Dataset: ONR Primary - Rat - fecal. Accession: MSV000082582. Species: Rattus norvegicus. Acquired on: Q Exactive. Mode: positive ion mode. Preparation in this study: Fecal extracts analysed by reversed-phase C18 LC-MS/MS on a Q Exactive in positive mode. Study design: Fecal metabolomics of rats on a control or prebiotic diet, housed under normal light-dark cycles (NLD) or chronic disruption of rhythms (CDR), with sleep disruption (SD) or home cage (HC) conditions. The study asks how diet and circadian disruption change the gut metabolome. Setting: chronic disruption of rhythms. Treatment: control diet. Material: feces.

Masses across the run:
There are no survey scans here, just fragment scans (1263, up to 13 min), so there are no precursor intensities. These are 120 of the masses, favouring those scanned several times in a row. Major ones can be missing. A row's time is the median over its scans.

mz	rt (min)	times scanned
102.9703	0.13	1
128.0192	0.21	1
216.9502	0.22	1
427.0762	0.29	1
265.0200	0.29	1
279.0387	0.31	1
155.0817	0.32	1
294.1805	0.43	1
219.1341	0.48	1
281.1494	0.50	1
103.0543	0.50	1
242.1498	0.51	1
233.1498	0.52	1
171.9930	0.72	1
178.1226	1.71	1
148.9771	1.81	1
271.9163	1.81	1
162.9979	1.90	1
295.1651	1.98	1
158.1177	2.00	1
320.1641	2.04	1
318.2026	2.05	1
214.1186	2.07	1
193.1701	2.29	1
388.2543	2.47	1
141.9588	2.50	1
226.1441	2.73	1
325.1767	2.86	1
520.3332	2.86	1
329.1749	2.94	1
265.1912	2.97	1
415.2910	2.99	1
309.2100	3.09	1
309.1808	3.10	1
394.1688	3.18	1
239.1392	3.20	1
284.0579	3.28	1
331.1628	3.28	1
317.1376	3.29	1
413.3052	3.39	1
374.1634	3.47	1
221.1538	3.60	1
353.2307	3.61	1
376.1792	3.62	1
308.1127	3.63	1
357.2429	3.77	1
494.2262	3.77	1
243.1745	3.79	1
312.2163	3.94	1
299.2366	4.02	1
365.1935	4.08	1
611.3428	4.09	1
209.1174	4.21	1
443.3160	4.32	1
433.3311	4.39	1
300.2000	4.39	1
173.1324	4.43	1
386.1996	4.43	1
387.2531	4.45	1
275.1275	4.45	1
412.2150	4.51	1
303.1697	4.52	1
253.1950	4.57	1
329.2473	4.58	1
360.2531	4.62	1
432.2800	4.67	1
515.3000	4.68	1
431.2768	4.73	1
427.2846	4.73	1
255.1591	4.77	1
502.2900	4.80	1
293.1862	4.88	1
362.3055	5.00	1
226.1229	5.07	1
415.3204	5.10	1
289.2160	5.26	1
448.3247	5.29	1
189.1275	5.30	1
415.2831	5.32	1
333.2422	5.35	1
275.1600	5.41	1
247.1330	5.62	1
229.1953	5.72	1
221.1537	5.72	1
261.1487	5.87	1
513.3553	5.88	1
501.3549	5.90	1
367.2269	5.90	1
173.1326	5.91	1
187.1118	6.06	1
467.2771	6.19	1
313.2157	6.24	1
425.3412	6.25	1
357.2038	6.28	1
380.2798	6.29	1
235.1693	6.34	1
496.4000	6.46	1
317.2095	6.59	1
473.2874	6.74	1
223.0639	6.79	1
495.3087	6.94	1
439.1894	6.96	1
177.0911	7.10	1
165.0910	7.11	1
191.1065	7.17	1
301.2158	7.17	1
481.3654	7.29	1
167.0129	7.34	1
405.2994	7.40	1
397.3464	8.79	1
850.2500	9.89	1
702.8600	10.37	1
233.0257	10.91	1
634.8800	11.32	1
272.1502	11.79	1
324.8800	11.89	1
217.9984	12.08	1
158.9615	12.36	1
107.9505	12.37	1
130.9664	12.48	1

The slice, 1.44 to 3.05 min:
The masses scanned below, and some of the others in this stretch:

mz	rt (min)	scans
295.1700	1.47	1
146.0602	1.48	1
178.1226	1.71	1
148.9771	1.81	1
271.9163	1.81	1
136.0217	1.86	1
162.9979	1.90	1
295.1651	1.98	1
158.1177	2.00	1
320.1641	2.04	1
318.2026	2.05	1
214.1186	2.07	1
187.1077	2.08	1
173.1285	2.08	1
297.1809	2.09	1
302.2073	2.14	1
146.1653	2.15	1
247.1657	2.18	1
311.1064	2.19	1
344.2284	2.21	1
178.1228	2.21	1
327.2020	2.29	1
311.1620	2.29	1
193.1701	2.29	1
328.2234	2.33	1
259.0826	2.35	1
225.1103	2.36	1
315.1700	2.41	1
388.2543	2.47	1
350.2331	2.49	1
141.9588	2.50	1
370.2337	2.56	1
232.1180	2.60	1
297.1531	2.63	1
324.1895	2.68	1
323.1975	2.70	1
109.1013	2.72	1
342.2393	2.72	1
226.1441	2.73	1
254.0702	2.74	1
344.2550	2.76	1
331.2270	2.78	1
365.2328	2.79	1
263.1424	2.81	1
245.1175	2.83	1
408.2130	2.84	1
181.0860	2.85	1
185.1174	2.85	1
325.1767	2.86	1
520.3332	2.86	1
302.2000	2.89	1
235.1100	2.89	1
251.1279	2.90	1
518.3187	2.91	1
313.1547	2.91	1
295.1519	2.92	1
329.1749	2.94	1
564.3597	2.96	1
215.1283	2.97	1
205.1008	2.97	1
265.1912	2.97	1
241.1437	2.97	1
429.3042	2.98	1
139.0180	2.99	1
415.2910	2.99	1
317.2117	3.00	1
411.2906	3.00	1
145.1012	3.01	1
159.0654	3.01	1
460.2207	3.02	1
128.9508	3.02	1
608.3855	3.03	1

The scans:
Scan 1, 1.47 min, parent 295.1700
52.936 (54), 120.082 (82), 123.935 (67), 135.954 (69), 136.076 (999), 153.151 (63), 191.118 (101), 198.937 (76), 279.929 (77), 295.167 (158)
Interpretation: Small ions: 120.082 C8H10N+.

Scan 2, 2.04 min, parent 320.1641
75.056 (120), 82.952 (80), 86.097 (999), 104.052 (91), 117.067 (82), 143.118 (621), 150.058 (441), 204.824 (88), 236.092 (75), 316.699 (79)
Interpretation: C13H26N3O4S+; most likely C13H25N3O4S as [M+H]+. No structure assigned. Confidence 0.94.
Peaks:
- 75.056: C2H7N2O+
- 86.097: C5H12N+
- 104.052: C4H10NS+
- 117.067: C4H9N2O2+
- 143.118: C7H15N2O+
- 150.058: C5H12NO2S+

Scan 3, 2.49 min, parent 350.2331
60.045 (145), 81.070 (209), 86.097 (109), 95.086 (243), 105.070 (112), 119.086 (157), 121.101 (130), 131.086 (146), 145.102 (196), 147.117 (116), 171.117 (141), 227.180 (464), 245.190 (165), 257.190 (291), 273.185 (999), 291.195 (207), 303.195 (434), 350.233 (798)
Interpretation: Composition C20H32NO4+; not identified further. Confidence 0.99.
Peaks:
- 60.045: C2H6NO+
- 81.070: C6H9+
- 86.097: C5H12N+
- 95.086: C7H11+
- 105.070: C8H9+
- 119.086: C9H11+
- 121.101: C9H13+
- 131.086: C10H11+
- 145.102: C11H13+
- 147.117: C11H15+
- 171.117: C13H15+
- 227.180: C17H23+
- 245.190: C17H25O+
- 257.190: C18H25O+ loss of C2H7NO3
- 273.185: C18H25O2+ loss of C2H7NO2
- 291.195: C18H27O3+ loss of C2H5NO
- 303.195: C19H27O3+ loss of CH5NO
- 350.233: C20H32NO4+ (precursor)

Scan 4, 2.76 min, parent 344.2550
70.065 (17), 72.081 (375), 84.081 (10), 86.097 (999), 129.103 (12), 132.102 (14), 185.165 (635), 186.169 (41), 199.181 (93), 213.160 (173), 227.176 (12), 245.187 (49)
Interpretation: C17H34N3O4+; most likely C17H33N3O4 as [M+H]+. No structure assigned. Confidence 0.99. Likely class: Polypeptides.
Peaks:
- 72.081: C4H10N+
- 86.097: C5H12N+
- 185.165: C10H21N2O+
- 199.181: C11H23N2O+
- 213.160: C11H21N2O2+
- 245.187: C12H25N2O3+ loss of C5H9NO
Chance of each structure for C17H33N3O4 [M+H]+:
- Val-Ile-Ile, CCC(C)C(NC(=O)C(NC(=O)C(N)C(C)C)C(C)CC)C(=O)O 0.06
- Val-Ile-Leu, CCC(C)C(NC(=O)C(N)C(C)C)C(=O)NC(CC(C)C)C(=O)O 0.04
- Val-Leu-Ile, CCC(C)C(NC(=O)C(CC(C)C)NC(=O)C(N)C(C)C)C(=O)O 0.03
- none of these 0.87

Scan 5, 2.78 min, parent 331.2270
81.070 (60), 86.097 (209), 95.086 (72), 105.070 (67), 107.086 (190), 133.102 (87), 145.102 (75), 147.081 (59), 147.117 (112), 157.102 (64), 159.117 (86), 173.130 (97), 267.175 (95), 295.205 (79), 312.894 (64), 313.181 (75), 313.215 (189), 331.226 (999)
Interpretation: Small ions: 159.117 C12H15+, 157.102 C12H13+, 147.117 C11H15+, 145.102 C11H13+, 133.102 C10H13+, 107.086 C8H11+, 105.070 C8H9+, 95.086 C7H11+, 86.097 C5H12N+, 81.070 C6H9+. Commonly read as 86.097 (leucine or isoleucine immonium), though other structures fit.

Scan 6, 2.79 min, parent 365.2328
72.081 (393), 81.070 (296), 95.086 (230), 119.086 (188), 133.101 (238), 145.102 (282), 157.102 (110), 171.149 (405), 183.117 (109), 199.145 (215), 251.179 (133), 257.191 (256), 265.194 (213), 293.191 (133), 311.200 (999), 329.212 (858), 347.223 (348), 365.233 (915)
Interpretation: C21H33O5+; most likely C21H32O5 as [M+H]+. No structure assigned. Confidence 0.72.
Peaks:
- 81.070: C6H9+
- 95.086: C7H11+
- 119.086: C9H11+
- 133.101: C10H13+
- 145.102: C11H13+
- 157.102: C12H13+
- 183.117: C14H15+
- 251.179: C19H23+
- 257.191: C18H25O+
- 293.191: C21H25O+
- 311.200: C21H27O2+ loss of 3 H2O
- 329.212: C21H29O3+ loss of 2 H2O
- 347.223: C21H31O4+ loss of H2O
- 365.233: C21H33O5+ (precursor)
Chance of each structure for C21H32O5 [M+H]+:
- 3a,11b,21-Trihydroxy-20-oxo-5b-pregnan-18-al, CC12CCC(O)CC1CCC1C2C(O)CC2(C=O)C(C(=O)CO)CCC12 0.10
- CC12CC(=O)C3C(CC(O)C4CC(O)CCC43C)C1CCC2C(=O)CO 0.05
- none of these 0.85

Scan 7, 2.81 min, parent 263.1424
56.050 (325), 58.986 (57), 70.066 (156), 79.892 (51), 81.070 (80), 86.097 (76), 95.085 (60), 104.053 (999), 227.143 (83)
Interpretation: C11H23N2O3S+; most likely C11H22N2O3S as [M+H]+. No structure assigned. Confidence 0.98.
Peaks:
- 56.050: C3H6N+
- 70.066: C4H8N+
- 81.070: C6H9+
- 86.097: C5H12N+
- 95.085: C7H11+
- 104.053: C4H10NS+
Chance of each structure for C11H22N2O3S [M+H]+:
- Met-Leu, CSCCC(N)C(=O)NC(CC(C)C)C(=O)O 0.09
- methionylisoleucine, CCC(C)C(NC(=O)C(N)CCSC)C(=O)O 0.08
- none of these 0.83

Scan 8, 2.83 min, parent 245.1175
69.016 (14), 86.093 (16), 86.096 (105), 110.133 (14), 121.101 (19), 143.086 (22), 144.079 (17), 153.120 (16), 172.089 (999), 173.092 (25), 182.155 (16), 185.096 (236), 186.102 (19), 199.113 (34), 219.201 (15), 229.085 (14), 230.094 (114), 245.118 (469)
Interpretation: Precursor loses C2H4O2 to 185.096. Small ions: 86.096 C5H12N+.

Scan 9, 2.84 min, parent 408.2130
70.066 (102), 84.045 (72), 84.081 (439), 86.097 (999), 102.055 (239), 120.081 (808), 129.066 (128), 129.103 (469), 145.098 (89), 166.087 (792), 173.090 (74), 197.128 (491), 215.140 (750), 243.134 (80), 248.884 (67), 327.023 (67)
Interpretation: [M+H]+ of C20H29N3O6; a weak lead is Glu-Ile-Phe, CCC(C)C(NC(=O)C(N)CCC(=O)O)C(=O)NC(Cc1ccccc1)C(=O)O or something close to it. Confidence 0.53.
Peaks:
- 70.066: C4H8N+
- 84.045: C4H6NO+
- 84.081: C5H10N+
- 86.097: C5H12N+
- 102.055: C4H8NO2+
- 120.081: C8H10N+
- 129.066: C5H9N2O2+
- 129.103: C6H13N2O+
- 145.098: C6H13N2O2+
- 166.087: C9H12NO2+
- 215.140: C10H19N2O3+
- 243.134: C11H19N2O4+

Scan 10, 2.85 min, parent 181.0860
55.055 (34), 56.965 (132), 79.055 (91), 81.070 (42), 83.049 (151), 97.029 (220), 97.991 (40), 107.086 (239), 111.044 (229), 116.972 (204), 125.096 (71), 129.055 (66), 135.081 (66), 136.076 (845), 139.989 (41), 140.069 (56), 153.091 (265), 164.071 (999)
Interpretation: Tentative composition C10H13O3+. Much of the strong signal is not assigned to this ion.

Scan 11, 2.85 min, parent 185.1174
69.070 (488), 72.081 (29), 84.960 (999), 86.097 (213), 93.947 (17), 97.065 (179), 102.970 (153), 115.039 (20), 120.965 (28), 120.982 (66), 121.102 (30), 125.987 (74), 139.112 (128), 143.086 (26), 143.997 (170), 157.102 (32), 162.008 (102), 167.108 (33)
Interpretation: Precursor loses CH2O2 to 139.112. Small ions: 139.112 C9H15O+, 97.065 C6H9O+, 69.070 C5H9+.

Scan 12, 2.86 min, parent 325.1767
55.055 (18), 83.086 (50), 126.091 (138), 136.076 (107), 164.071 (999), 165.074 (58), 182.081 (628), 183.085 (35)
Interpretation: Tentative composition C19H26NaO3+. Another ion of the same compound would help confirm this. Much of the strong signal is not assigned to this ion.

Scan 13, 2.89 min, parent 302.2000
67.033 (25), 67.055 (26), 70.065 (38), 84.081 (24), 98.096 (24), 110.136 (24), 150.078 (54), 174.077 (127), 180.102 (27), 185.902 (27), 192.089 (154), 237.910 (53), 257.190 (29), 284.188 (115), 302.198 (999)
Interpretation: Small ions: 84.081 C5H10N+, 70.065 C4H8N+, 67.055 C5H7+. Commonly read as 84.081 (lysine or pipecolate immonium), 70.065 (proline immonium), though other structures fit.

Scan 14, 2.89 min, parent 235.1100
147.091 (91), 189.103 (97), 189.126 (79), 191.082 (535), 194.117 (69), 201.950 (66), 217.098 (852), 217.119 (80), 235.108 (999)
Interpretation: C12H15N2O3+; most likely C12H14N2O3 as [M+H]+. No structure assigned. Confidence 0.85.
Peaks:
- 147.091: C9H11N2+ loss of C3H4O3
- 189.103: C11H13N2O+ loss of CH2O2
- 191.082: C10H11N2O2+ loss of C2H4O
- 217.098: C12H13N2O2+ loss of H2O
- 235.108: C12H15N2O3+ (precursor)

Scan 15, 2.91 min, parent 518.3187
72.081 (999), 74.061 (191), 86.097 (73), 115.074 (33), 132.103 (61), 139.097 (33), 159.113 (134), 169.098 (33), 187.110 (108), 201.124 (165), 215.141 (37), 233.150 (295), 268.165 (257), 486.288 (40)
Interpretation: C23H44N5O8+; most likely C23H43N5O8 as [M+H]+. No structure assigned. Confidence 0.98.
Peaks:
- 72.081: C4H10N+
- 74.061: C3H8NO+
- 86.097: C5H12N+
- 132.103: C6H14NO2+
- 159.113: C7H15N2O2+
- 201.124: C9H17N2O3+
- 233.150: C10H21N2O4+
- 268.165: C13H22N3O3+

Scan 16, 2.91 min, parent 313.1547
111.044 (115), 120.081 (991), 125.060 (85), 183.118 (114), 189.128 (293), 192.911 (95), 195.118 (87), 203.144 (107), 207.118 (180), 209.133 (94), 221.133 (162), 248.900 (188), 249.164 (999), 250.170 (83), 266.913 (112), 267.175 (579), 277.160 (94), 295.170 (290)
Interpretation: Likely Phe-Phe, NC(Cc1ccccc1)C(=O)NC(Cc1ccccc1)C(=O)O or a close isomer (C18H20N2O3, [M+H]+).

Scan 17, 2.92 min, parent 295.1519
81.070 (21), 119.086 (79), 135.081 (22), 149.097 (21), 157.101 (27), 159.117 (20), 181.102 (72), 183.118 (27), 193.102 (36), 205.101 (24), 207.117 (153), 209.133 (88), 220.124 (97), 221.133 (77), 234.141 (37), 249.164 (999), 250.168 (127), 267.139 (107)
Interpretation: Tentative composition C14H24NaO5+. A better scan would help confirm this. Much of the strong signal is not assigned to this ion.

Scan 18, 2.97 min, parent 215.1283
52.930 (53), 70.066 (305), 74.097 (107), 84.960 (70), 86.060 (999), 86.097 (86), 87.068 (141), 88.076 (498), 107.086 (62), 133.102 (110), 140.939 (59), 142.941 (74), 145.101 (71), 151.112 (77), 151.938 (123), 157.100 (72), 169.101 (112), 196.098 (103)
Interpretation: Small ions: 107.086 C8H11+, 86.097 C5H12N+, 74.097 C4H12N+, 70.066 C4H8N+. Commonly read as 70.066 (proline immonium), though other structures fit.

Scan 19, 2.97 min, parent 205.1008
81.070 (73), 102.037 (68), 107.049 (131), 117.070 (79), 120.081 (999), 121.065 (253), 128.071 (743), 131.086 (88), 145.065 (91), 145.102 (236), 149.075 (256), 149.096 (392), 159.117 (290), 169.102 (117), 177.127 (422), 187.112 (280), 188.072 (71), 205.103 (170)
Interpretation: Tentative composition C8H17N2O2S+. A better scan would help confirm this. Confidence 0.73.
Peaks:
- 81.070: C6H9+
- 102.037: C4H8NS+
- 107.049: C7H7O+
- 120.081: C8H10N+
- 121.065: C8H9O+
- 128.071: C6H10NO2+ loss of C2H7NS
- 149.075: C5H13N2OS+ loss of C3H4O

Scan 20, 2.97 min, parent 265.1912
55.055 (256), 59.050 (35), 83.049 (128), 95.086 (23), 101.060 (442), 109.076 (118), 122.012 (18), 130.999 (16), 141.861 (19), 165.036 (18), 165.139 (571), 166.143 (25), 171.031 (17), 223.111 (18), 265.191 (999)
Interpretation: Tentative composition C15H25N2O2+. Confidence 0.63.
Peaks:
- 55.055: C4H7+
- 59.050: C3H7O+
- 83.049: C5H7O+
- 95.086: C7H11+
- 101.060: C5H9O2+
- 109.076: C6H9N2+
- 165.139: C10H17N2+
- 265.191: C15H25N2O2+ (precursor)

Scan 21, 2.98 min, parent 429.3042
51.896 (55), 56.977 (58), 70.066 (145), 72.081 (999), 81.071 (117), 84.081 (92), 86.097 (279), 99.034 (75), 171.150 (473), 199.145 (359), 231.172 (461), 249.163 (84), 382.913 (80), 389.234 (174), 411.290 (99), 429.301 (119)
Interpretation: Small ions: 171.150 C9H19N2O+, 86.097 C5H12N+, 84.081 C5H10N+, 81.071 C6H9+, 72.081 C4H10N+, 70.066 C4H8N+. Commonly read as 86.097 (leucine or isoleucine immonium), though other structures fit.

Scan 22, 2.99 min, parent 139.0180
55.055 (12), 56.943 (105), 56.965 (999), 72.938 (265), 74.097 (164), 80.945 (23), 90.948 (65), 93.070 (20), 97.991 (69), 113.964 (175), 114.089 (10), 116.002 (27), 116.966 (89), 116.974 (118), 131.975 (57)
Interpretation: Likely inorganic or metal-containing ion. Confidence 0.80.

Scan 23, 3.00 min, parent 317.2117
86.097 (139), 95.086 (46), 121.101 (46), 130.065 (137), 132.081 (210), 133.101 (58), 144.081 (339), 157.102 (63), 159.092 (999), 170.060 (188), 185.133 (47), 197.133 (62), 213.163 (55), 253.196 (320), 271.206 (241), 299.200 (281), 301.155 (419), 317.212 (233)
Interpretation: Precursor loses CH2O2 + H2O to 253.196. Small ions: 133.101 C10H13+, 86.097 C5H12N+.

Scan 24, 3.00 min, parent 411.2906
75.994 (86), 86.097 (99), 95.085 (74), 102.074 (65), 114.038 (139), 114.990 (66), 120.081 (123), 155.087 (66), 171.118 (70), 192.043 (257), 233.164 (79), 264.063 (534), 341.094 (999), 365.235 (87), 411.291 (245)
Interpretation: Small ions: 120.081 C8H10N+, 95.085 C7H11+, 86.097 C5H12N+.

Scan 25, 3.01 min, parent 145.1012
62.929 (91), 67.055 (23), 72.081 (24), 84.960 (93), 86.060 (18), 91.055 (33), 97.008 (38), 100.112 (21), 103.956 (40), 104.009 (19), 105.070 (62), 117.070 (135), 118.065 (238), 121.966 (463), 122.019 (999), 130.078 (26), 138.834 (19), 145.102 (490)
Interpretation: Tentative composition C11H13+. Possibly formed in the source. Much of the strong signal is not assigned to this ion.

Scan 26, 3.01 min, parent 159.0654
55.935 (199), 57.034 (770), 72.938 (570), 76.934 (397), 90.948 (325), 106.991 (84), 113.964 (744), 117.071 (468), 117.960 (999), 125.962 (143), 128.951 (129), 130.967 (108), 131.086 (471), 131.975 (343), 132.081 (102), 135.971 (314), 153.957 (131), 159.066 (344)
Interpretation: Tentative composition C7H11O4+. A better scan would help confirm this. Much of the strong signal is not assigned to this ion.

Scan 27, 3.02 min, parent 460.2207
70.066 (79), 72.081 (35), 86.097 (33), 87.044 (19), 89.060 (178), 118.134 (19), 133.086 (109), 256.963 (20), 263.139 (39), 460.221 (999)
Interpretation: [M+Na]+ of C25H31N3O4; a weak lead is Dicoumaroyl Spermidine, O=C(C=Cc1ccc(O)cc1)NCCCCNCCCNC(=O)C=Cc1ccc(O)cc1 or something close to it. Another ion of the same compound would help confirm this. Confidence 0.60.
Peaks:
- 70.066: C4H8N+
- 72.081: C4H10N+
- 86.097: C5H12N+
- 87.044: C4H7O2+
- 118.134: C5H16N3+
- 263.139: C14H19N2O3+
- 460.221: C25H31N3NaO4+ (precursor)

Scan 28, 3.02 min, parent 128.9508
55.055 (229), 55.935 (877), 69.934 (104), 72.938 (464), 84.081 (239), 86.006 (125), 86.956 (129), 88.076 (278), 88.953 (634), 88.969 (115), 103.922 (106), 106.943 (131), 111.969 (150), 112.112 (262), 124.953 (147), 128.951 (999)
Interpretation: Likely inorganic or metal-containing ion. Confidence 0.80.

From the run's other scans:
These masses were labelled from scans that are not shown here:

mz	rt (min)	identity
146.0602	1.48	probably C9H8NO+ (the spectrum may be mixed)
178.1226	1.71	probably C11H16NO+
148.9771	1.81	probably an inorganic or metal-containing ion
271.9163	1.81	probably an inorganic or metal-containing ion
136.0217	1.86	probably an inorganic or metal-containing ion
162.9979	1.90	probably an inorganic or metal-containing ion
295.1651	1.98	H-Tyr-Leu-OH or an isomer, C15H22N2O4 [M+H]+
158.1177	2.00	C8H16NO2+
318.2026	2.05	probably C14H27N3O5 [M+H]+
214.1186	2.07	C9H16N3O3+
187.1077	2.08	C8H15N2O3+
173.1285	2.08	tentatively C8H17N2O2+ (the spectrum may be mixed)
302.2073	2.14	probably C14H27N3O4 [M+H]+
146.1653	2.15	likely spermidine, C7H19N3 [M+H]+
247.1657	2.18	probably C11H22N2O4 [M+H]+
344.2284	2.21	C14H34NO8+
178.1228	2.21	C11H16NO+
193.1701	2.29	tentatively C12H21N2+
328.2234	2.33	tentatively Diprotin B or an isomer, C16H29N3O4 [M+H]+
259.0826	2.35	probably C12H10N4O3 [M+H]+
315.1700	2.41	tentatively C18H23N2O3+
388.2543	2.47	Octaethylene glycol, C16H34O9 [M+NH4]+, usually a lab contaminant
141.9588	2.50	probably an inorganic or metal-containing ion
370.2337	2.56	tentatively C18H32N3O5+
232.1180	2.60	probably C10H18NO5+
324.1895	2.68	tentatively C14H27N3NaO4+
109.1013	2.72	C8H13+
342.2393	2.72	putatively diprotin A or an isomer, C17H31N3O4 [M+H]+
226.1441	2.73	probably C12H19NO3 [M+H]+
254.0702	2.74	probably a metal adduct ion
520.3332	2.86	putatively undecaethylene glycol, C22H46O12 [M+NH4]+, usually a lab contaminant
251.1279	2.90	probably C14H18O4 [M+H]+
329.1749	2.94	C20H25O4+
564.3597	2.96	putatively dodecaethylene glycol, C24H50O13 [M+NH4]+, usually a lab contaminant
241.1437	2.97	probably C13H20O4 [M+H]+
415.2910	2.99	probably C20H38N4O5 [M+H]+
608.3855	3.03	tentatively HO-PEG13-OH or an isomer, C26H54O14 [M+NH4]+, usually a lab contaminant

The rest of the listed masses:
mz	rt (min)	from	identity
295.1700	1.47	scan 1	unknown
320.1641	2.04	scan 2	probably C13H25N3O4S [M+H]+
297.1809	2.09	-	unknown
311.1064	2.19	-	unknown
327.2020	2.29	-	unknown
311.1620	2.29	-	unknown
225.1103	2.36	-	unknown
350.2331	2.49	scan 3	C20H32NO4+
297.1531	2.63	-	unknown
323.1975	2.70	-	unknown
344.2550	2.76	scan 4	probably C17H33N3O4 [M+H]+
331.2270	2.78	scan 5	unknown
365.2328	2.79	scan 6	probably C21H32O5 [M+H]+
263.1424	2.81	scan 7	probably C11H22N2O3S [M+H]+
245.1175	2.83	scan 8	unknown
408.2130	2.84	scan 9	tentatively Glu-Ile-Phe or an isomer, C20H29N3O6 [M+H]+
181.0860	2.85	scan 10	tentatively C10H13O3+ (the spectrum may be mixed)
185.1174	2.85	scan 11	unknown
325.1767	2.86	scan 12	tentatively C19H26NaO3+ (the spectrum may be mixed)
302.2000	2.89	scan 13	unknown
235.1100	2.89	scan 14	probably C12H14N2O3 [M+H]+
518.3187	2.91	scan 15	probably C23H43N5O8 [M+H]+
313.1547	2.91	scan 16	likely Phe-Phe or an isomer, C18H20N2O3 [M+H]+
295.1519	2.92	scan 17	tentatively C14H24NaO5+ (the spectrum may be mixed)
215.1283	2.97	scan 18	unknown
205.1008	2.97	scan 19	tentatively C8H17N2O2S+
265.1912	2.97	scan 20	tentatively C15H25N2O2+
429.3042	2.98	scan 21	unknown
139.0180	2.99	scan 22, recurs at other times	probably an inorganic or metal-containing ion (perhaps background, or a peak's tail)
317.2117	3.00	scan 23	unknown
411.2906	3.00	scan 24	unknown
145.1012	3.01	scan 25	tentatively C11H13+ (the spectrum may be mixed)
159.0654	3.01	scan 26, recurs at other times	tentatively C7H11O4+ (the spectrum may be mixed) (perhaps background, or a peak's tail)
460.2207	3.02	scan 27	tentatively Dicoumaroyl Spermidine or an isomer, C25H31N3O4 [M+Na]+
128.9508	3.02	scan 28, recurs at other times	probably an inorganic or metal-containing ion (perhaps background, or a peak's tail)